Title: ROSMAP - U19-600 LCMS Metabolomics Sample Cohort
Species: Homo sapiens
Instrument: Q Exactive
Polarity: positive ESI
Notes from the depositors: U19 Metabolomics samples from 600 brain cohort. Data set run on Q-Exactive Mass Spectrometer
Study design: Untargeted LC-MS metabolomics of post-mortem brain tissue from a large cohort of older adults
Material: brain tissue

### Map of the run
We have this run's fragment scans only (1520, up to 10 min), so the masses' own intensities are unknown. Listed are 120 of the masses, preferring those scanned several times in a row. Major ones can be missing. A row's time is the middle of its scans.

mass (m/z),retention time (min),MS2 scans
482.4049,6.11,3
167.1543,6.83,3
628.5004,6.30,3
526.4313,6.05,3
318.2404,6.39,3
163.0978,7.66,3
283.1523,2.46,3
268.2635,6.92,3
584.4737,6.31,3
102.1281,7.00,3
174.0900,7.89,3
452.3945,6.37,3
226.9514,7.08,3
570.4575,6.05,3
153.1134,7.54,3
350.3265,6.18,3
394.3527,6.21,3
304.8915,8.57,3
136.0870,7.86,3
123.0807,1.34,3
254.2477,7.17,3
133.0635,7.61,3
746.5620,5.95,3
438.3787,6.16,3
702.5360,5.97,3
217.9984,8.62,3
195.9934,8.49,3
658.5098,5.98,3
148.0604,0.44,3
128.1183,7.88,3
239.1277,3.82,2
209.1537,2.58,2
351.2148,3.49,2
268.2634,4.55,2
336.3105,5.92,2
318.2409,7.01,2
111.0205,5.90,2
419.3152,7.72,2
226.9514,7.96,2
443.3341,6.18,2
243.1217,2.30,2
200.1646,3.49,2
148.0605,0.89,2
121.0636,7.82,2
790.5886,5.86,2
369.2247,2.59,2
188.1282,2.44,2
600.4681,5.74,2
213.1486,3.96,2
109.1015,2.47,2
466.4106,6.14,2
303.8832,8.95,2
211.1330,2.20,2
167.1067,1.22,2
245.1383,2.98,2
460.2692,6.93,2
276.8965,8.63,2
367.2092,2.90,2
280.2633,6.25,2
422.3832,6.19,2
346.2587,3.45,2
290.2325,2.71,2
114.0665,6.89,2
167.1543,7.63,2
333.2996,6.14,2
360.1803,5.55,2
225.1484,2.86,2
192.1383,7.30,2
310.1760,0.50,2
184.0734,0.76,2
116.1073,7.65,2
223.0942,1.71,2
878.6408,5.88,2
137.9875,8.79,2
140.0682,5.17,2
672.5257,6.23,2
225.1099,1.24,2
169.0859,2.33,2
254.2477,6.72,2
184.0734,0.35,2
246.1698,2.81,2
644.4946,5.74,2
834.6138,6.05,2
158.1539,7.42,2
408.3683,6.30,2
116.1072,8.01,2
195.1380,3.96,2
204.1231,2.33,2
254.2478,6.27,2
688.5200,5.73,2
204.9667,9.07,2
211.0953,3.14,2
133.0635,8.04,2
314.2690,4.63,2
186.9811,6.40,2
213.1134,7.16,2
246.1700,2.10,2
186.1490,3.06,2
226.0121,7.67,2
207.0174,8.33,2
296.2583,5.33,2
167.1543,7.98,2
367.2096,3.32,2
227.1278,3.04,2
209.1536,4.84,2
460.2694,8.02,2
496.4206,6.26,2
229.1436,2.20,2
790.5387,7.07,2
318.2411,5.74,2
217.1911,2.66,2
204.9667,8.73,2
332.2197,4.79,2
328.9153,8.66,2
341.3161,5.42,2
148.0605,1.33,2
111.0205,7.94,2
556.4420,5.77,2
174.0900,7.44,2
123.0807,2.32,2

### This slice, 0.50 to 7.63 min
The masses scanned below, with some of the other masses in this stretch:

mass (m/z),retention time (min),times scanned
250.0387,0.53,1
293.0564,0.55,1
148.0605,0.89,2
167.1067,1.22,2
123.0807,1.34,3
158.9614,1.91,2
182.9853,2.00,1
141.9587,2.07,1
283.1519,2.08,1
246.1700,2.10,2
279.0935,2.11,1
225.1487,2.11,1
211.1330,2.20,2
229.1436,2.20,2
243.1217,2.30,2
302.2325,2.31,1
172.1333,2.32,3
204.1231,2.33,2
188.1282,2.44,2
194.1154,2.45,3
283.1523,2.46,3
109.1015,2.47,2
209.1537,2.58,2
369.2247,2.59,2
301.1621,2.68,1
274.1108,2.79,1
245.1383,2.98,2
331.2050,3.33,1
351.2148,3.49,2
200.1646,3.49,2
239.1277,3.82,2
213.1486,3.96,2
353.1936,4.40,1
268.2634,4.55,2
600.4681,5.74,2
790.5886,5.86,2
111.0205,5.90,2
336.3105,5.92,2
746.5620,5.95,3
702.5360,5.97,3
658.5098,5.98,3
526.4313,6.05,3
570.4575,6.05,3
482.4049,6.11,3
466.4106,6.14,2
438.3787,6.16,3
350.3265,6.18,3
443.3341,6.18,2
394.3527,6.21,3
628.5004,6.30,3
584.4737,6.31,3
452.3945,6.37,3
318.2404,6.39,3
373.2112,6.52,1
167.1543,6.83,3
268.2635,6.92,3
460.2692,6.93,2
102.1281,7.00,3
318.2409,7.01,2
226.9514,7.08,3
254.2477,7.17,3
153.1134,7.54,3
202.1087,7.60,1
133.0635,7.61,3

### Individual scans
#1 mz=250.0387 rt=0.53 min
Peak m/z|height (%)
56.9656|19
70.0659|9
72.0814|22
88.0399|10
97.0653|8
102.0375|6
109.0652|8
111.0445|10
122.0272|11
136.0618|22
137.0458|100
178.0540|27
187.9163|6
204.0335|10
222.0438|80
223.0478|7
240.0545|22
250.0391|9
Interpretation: Neutral losses: CO to 222.0438. Low-mass fragments fit 137.0458 C5H5N4O+, 136.0618 C5H6N5+, 111.0445 C6H7O2+, 109.0652 C7H9O+, 97.0653 C6H9O+, 88.0399 C3H6NO2+.

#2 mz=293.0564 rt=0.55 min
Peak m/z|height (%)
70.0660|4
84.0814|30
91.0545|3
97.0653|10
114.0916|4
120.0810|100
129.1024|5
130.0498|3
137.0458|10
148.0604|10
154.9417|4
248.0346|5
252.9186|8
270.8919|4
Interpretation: [M+Na]+ of C11H14N2O4S; best candidate, uncertain: 3-(Cystein-S-yl)paracetamol, CC(=O)Nc1ccc(O)c(SCC(N)C(=O)O)c1. Another ion of the same compound would help confirm this. (p = 0.61).
Annotated peaks:
- 70.0660: C4H8N+
- 84.0814: C5H10N+
- 97.0653: C6H9O+
- 114.0916: C6H12NO+
- 120.0810: C8H10N+
- 148.0604: C5H10NO4+
- 154.9417: C3NaO4S+

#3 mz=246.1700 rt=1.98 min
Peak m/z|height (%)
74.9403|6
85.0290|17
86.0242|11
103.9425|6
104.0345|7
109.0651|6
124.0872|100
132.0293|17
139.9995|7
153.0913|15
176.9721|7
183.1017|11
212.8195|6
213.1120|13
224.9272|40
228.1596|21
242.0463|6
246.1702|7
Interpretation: Ion formula C12H24NO4+; adduct and structure open. This scan alone may not settle the call.

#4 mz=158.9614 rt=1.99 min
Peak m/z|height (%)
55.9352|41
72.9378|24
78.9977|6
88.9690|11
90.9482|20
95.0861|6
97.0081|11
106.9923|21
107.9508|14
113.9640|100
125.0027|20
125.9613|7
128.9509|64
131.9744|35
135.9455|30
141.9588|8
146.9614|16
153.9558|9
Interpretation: Likely salt cluster ion. (p = 0.80)

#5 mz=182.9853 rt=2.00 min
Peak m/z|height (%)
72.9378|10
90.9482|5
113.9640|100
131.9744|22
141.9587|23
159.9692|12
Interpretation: Likely inorganic or metal-containing ion. (p = 0.80)

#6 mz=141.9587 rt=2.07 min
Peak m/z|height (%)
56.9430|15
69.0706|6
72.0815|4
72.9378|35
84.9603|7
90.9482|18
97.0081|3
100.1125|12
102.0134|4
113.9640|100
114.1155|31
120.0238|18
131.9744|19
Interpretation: Likely inorganic or metal-containing ion. (p = 0.80)

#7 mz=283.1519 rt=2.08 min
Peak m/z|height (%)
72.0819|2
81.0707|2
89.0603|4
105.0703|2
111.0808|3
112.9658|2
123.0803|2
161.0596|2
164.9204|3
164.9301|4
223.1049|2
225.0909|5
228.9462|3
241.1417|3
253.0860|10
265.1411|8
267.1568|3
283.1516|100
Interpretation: Best ion formula, uncertain: C13H24NaO5+. This scan alone may not settle the call.

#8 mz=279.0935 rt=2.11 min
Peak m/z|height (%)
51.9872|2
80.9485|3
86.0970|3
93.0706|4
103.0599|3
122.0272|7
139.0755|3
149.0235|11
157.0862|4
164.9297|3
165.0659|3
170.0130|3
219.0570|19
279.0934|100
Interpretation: Low-mass fragments fit 165.0659 C8H9N2O2+, 157.0862 C8H13O3+, 139.0755 C8H11O2+, 86.0970 C5H12N+.

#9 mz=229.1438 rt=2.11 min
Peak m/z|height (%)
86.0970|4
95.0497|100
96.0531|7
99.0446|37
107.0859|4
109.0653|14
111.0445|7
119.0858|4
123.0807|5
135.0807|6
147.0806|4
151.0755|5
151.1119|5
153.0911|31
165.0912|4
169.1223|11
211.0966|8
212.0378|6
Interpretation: Ion C12H21O4+, likely [M+H]+ of C12H20O4; structure open. (p = 0.93).
Annotated peaks:
- 95.0497: C6H7O+
- 99.0446: C5H7O2+
- 109.0653: C7H9O+
- 111.0445: C6H7O2+
- 123.0807: C8H11O+
- 135.0807: C9H11O+
- 147.0806: C10H11O+
- 151.0755: C9H11O2+
- 151.1119: C10H15O+
- 153.0911: C9H13O2+
- 165.0912: C10H13O2+
- 169.1223: C10H17O2+

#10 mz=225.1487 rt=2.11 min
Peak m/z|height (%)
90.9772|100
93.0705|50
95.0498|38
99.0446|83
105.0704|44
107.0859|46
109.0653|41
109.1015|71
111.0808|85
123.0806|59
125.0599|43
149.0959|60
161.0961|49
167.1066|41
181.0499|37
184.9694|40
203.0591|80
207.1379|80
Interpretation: Ion C13H21O3+, likely [M+H]+ of C13H20O3; structure open. (p = 0.99).
Structure candidates for C13H20O3 [M+H]+, most likely first:
- Furfuryl octanoate, CCCCCCCC(=O)OCc1ccco1 0.16
- CC(=O)C=CC12CC(O)CC(C)(C)C1(C)O2 0.04
- none of these 0.80
Annotated peaks:
- 93.0705: C7H9+
- 95.0498: C6H7O+
- 99.0446: C5H7O2+
- 105.0704: C8H9+
- 107.0859: C8H11+
- 109.0653: C7H9O+
- 109.1015: C8H13+
- 111.0808: C7H11O+
- 123.0806: C8H11O+
- 125.0599: C7H9O2+
- 149.0959: C10H13O+
- 161.0961: C11H13O+
- 167.1066: C10H15O2+
- 207.1379: C13H19O2+

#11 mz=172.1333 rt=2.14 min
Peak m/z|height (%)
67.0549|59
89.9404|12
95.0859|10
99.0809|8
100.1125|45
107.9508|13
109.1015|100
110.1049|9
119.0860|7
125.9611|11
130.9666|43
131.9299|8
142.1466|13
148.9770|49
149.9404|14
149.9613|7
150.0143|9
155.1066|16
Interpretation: Ion formula C9H18NO2+; adduct and structure open. (p = 0.99).
Annotated peaks:
- 67.0549: C5H7+
- 95.0859: C7H11+
- 99.0809: C6H11O+
- 109.1015: C8H13+
- 119.0860: C9H11+
- 155.1066: C9H15O2+

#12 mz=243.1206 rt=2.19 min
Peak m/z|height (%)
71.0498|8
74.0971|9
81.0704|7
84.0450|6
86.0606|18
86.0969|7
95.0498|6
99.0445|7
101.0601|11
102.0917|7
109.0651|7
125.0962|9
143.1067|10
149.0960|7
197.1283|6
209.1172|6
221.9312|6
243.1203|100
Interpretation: Low-mass fragments fit 149.0960 C10H13O+, 143.1067 C8H15O2+, 102.0917 C5H12NO+, 101.0601 C5H9O2+, 86.0969 C5H12N+, 86.0606 C4H8NO+, 84.0450 C4H6NO+, 81.0704 C6H9+, 74.0971 C4H12N+.

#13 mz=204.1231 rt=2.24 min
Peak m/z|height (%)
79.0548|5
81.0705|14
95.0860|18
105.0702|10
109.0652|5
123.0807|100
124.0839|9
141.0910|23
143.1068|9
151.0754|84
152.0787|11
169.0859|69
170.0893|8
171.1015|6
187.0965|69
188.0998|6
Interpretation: Ion formula C9H18NO4+; adduct and structure open. (p = 1.00).
Annotated peaks:
- 79.0548: C6H7+
- 81.0705: C6H9+
- 95.0860: C7H11+
- 105.0702: C8H9+
- 109.0652: C7H9O+
- 123.0807: C8H11O+
- 141.0910: C8H13O2+
- 143.1068: C8H15O2+
- 151.0754: C9H11O2+
- 169.0859: C9H13O3+
- 187.0965: C9H15O4+

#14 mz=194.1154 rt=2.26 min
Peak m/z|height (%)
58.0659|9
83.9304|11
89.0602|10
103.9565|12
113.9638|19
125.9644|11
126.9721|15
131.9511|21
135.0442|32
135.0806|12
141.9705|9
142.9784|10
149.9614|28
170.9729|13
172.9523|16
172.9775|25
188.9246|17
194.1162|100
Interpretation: Likely inorganic or metal-containing ion. This scan alone may not settle the call. (p = 0.78)

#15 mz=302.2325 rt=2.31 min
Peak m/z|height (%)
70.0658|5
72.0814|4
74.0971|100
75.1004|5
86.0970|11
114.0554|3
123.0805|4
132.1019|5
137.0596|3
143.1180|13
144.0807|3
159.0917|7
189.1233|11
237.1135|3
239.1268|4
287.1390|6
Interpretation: Best ion formula, uncertain: C16H32NO4+. (p = 0.73). Class: Carboxylic acids and derivatives.
Annotated peaks:
- 70.0658: C4H8N+
- 74.0971: C4H12N+
- 86.0970: C5H12N+
- 123.0805: C8H11O+
- 132.1019: C6H14NO2+

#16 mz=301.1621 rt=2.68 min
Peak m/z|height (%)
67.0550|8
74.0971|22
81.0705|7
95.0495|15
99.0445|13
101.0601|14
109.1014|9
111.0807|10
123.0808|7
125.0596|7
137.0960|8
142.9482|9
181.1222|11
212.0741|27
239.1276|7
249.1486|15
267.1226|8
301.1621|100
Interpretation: Low-mass fragments fit 137.0960 C9H13O+, 123.0808 C8H11O+, 111.0807 C7H11O+, 109.1014 C8H13+, 101.0601 C5H9O2+, 99.0445 C5H7O2+, 95.0495 C6H7O+, 81.0705 C6H9+, 74.0971 C4H12N+.

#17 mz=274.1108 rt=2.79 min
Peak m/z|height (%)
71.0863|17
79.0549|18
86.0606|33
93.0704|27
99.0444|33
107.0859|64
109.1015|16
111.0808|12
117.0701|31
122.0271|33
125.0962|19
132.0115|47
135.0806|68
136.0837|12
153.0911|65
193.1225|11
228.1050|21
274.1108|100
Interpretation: Ion formula C12H20NO4S+; adduct and structure open. (p = 0.98).
Annotated peaks:
- 71.0863: C5H11+
- 79.0549: C6H7+
- 86.0606: C4H8NO+
- 93.0704: C7H9+
- 99.0444: C5H7O2+
- 107.0859: C8H11+
- 109.1015: C8H13+
- 111.0808: C7H11O+
- 117.0701: C9H9+
- 122.0271: C3H8NO2S+
- 125.0962: C8H13O+
- 132.0115: C4H6NO2S+
- 135.0806: C9H11O+
- 153.0911: C9H13O2+
- 193.1225: C12H17O2+
- 228.1050: C11H18NO2S+
- 274.1108: C12H20NO4S+ (precursor)

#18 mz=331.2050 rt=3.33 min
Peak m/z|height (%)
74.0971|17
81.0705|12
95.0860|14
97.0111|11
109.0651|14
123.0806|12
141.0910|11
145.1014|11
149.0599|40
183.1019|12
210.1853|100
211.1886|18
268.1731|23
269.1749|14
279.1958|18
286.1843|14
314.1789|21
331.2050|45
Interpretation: Ion C16H31N2O3S+, likely [M+H]+ of C16H30N2O3S; structure open. (p = 0.70).
Annotated peaks:
- 74.0971: C4H12N+
- 81.0705: C6H9+
- 95.0860: C7H11+
- 97.0111: C5H5S+
- 109.0651: C7H9O+
- 123.0806: C8H11O+
- 141.0910: C8H13O2+
- 145.1014: C11H13+
- 149.0599: C9H9O2+
- 183.1019: C10H15O3+
- 210.1853: C13H24NO+
- 268.1731: C15H26NOS+
- 286.1843: C15H28NO2S+
- 314.1789: C16H28NO3S+
- 331.2050: C16H31N2O3S+ (precursor)

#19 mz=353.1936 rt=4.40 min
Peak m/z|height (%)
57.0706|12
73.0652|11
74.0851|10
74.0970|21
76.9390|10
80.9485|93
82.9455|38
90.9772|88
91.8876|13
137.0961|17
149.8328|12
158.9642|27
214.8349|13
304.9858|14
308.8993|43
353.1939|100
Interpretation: Ion formula C17H30NaO6+; adduct and structure open. Another ion of the same compound would help confirm this.

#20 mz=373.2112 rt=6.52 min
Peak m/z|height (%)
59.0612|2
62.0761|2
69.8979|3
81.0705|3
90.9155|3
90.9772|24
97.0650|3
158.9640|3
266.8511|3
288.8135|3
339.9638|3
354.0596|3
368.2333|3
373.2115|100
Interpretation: Low-mass fragments fit 97.0650 C6H9O+, 81.0705 C6H9+.

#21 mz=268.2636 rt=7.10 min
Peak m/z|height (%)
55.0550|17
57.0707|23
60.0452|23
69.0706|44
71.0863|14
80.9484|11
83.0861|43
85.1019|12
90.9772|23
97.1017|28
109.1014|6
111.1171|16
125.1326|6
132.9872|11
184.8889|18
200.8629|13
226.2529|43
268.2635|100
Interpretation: Best ion formula, uncertain: C17H34NO+. (p = 0.88).
Annotated peaks:
- 55.0550: C4H7+
- 57.0707: C4H9+
- 60.0452: C2H6NO+
- 69.0706: C5H9+
- 71.0863: C5H11+
- 83.0861: C6H11+
- 85.1019: C6H13+
- 97.1017: C7H13+
- 109.1014: C8H13+
- 111.1171: C8H15+
- 125.1326: C9H17+
- 226.2529: C15H32N+
- 268.2635: C17H34NO+ (precursor)

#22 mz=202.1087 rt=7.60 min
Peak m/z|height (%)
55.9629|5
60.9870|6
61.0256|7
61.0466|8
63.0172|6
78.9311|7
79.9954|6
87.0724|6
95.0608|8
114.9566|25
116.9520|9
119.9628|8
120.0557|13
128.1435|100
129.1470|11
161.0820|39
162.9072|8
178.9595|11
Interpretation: Ion formula C10H12N5+; adduct and structure open. This scan alone may not settle the call. Much of the strong signal is not assigned to this ion.

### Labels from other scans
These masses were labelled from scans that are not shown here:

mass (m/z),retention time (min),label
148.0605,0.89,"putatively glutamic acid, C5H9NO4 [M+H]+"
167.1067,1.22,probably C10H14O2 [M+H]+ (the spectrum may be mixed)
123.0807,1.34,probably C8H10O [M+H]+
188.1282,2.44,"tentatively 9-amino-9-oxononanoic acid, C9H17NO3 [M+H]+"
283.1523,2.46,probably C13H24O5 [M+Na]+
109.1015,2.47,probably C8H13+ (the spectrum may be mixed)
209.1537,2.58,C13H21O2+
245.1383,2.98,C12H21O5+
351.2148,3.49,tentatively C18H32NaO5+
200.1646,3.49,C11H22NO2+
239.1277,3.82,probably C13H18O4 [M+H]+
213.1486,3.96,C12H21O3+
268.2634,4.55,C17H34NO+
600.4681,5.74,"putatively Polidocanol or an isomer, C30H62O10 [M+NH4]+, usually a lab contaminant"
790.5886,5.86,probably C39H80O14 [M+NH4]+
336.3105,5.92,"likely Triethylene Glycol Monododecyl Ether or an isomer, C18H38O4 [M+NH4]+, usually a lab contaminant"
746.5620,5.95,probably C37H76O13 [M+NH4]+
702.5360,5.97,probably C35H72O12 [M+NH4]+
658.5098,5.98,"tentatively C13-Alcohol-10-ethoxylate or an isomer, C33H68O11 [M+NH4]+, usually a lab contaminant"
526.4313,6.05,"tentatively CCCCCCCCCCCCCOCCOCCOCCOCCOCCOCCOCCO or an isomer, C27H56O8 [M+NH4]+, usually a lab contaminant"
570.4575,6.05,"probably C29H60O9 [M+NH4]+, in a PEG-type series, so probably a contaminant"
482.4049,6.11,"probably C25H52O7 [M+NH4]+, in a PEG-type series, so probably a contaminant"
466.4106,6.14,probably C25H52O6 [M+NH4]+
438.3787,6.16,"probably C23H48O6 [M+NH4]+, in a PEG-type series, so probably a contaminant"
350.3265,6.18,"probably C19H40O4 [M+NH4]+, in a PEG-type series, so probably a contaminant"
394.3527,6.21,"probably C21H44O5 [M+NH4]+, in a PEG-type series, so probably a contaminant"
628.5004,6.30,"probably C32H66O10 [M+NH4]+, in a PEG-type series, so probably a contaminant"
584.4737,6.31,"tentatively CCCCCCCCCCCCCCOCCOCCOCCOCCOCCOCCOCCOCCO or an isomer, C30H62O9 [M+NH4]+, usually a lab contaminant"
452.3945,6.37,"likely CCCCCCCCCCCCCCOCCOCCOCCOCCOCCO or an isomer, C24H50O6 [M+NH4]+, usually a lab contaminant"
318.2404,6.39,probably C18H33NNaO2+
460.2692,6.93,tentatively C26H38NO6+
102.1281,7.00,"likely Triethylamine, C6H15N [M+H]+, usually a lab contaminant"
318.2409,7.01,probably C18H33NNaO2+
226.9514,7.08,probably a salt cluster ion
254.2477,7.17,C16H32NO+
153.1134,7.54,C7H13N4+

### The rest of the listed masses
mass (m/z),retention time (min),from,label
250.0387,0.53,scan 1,unknown
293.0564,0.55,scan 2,"tentatively 3-(Cystein-S-yl)paracetamol, C11H14N2O4S [M+Na]+"
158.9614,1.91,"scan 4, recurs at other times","probably a salt cluster ion (perhaps background, or a peak's tail)"
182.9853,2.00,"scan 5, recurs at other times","probably an inorganic or metal-containing ion (perhaps background, or a peak's tail)"
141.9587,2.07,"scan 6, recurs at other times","probably an inorganic or metal-containing ion (perhaps background, or a peak's tail)"
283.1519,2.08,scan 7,tentatively C13H24NaO5+
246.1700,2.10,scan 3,probably C12H24NO4+
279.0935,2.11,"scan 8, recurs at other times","unknown (perhaps background, or a peak's tail)"
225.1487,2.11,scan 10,probably C13H20O3 [M+H]+
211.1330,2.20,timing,probably [M+H-H2O]+ of the molecule that gives 229.1436 (C12H20O4)
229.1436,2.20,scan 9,probably C12H20O4 [M+H]+
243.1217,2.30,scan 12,unknown
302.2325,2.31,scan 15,tentatively C16H32NO4+
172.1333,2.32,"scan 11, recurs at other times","C9H18NO2+ (perhaps background, or a peak's tail)"
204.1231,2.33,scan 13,C9H18NO4+
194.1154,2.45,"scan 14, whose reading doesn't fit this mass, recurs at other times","unknown (perhaps background, or a peak's tail)"
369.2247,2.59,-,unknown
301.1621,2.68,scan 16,unknown
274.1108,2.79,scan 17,C12H20NO4S+
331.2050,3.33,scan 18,probably C16H30N2O3S [M+H]+
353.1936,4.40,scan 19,probably C17H30NaO6+
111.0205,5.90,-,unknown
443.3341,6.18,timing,"probably [M+Na]+ of the molecule that gives 438.3787 (C23H48O6), in a PEG-type series, so probably a contaminant"
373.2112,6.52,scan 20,unknown
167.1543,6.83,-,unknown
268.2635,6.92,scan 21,tentatively C17H34NO+
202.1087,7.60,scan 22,probably C10H12N5+ (the spectrum may be mixed)
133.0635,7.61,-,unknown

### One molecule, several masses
- At 2.20 min, 2 masses probably come from one molecule, C12H20O4: 229.1436 [M+H]+ and 211.1330 [M+H-H2O]+.
- At 6.16 min, 2 masses probably come from one molecule, C23H48O6, in a PEG-type series, so probably a contaminant: 438.3787 [M+NH4]+ and 443.3341 [M+Na]+.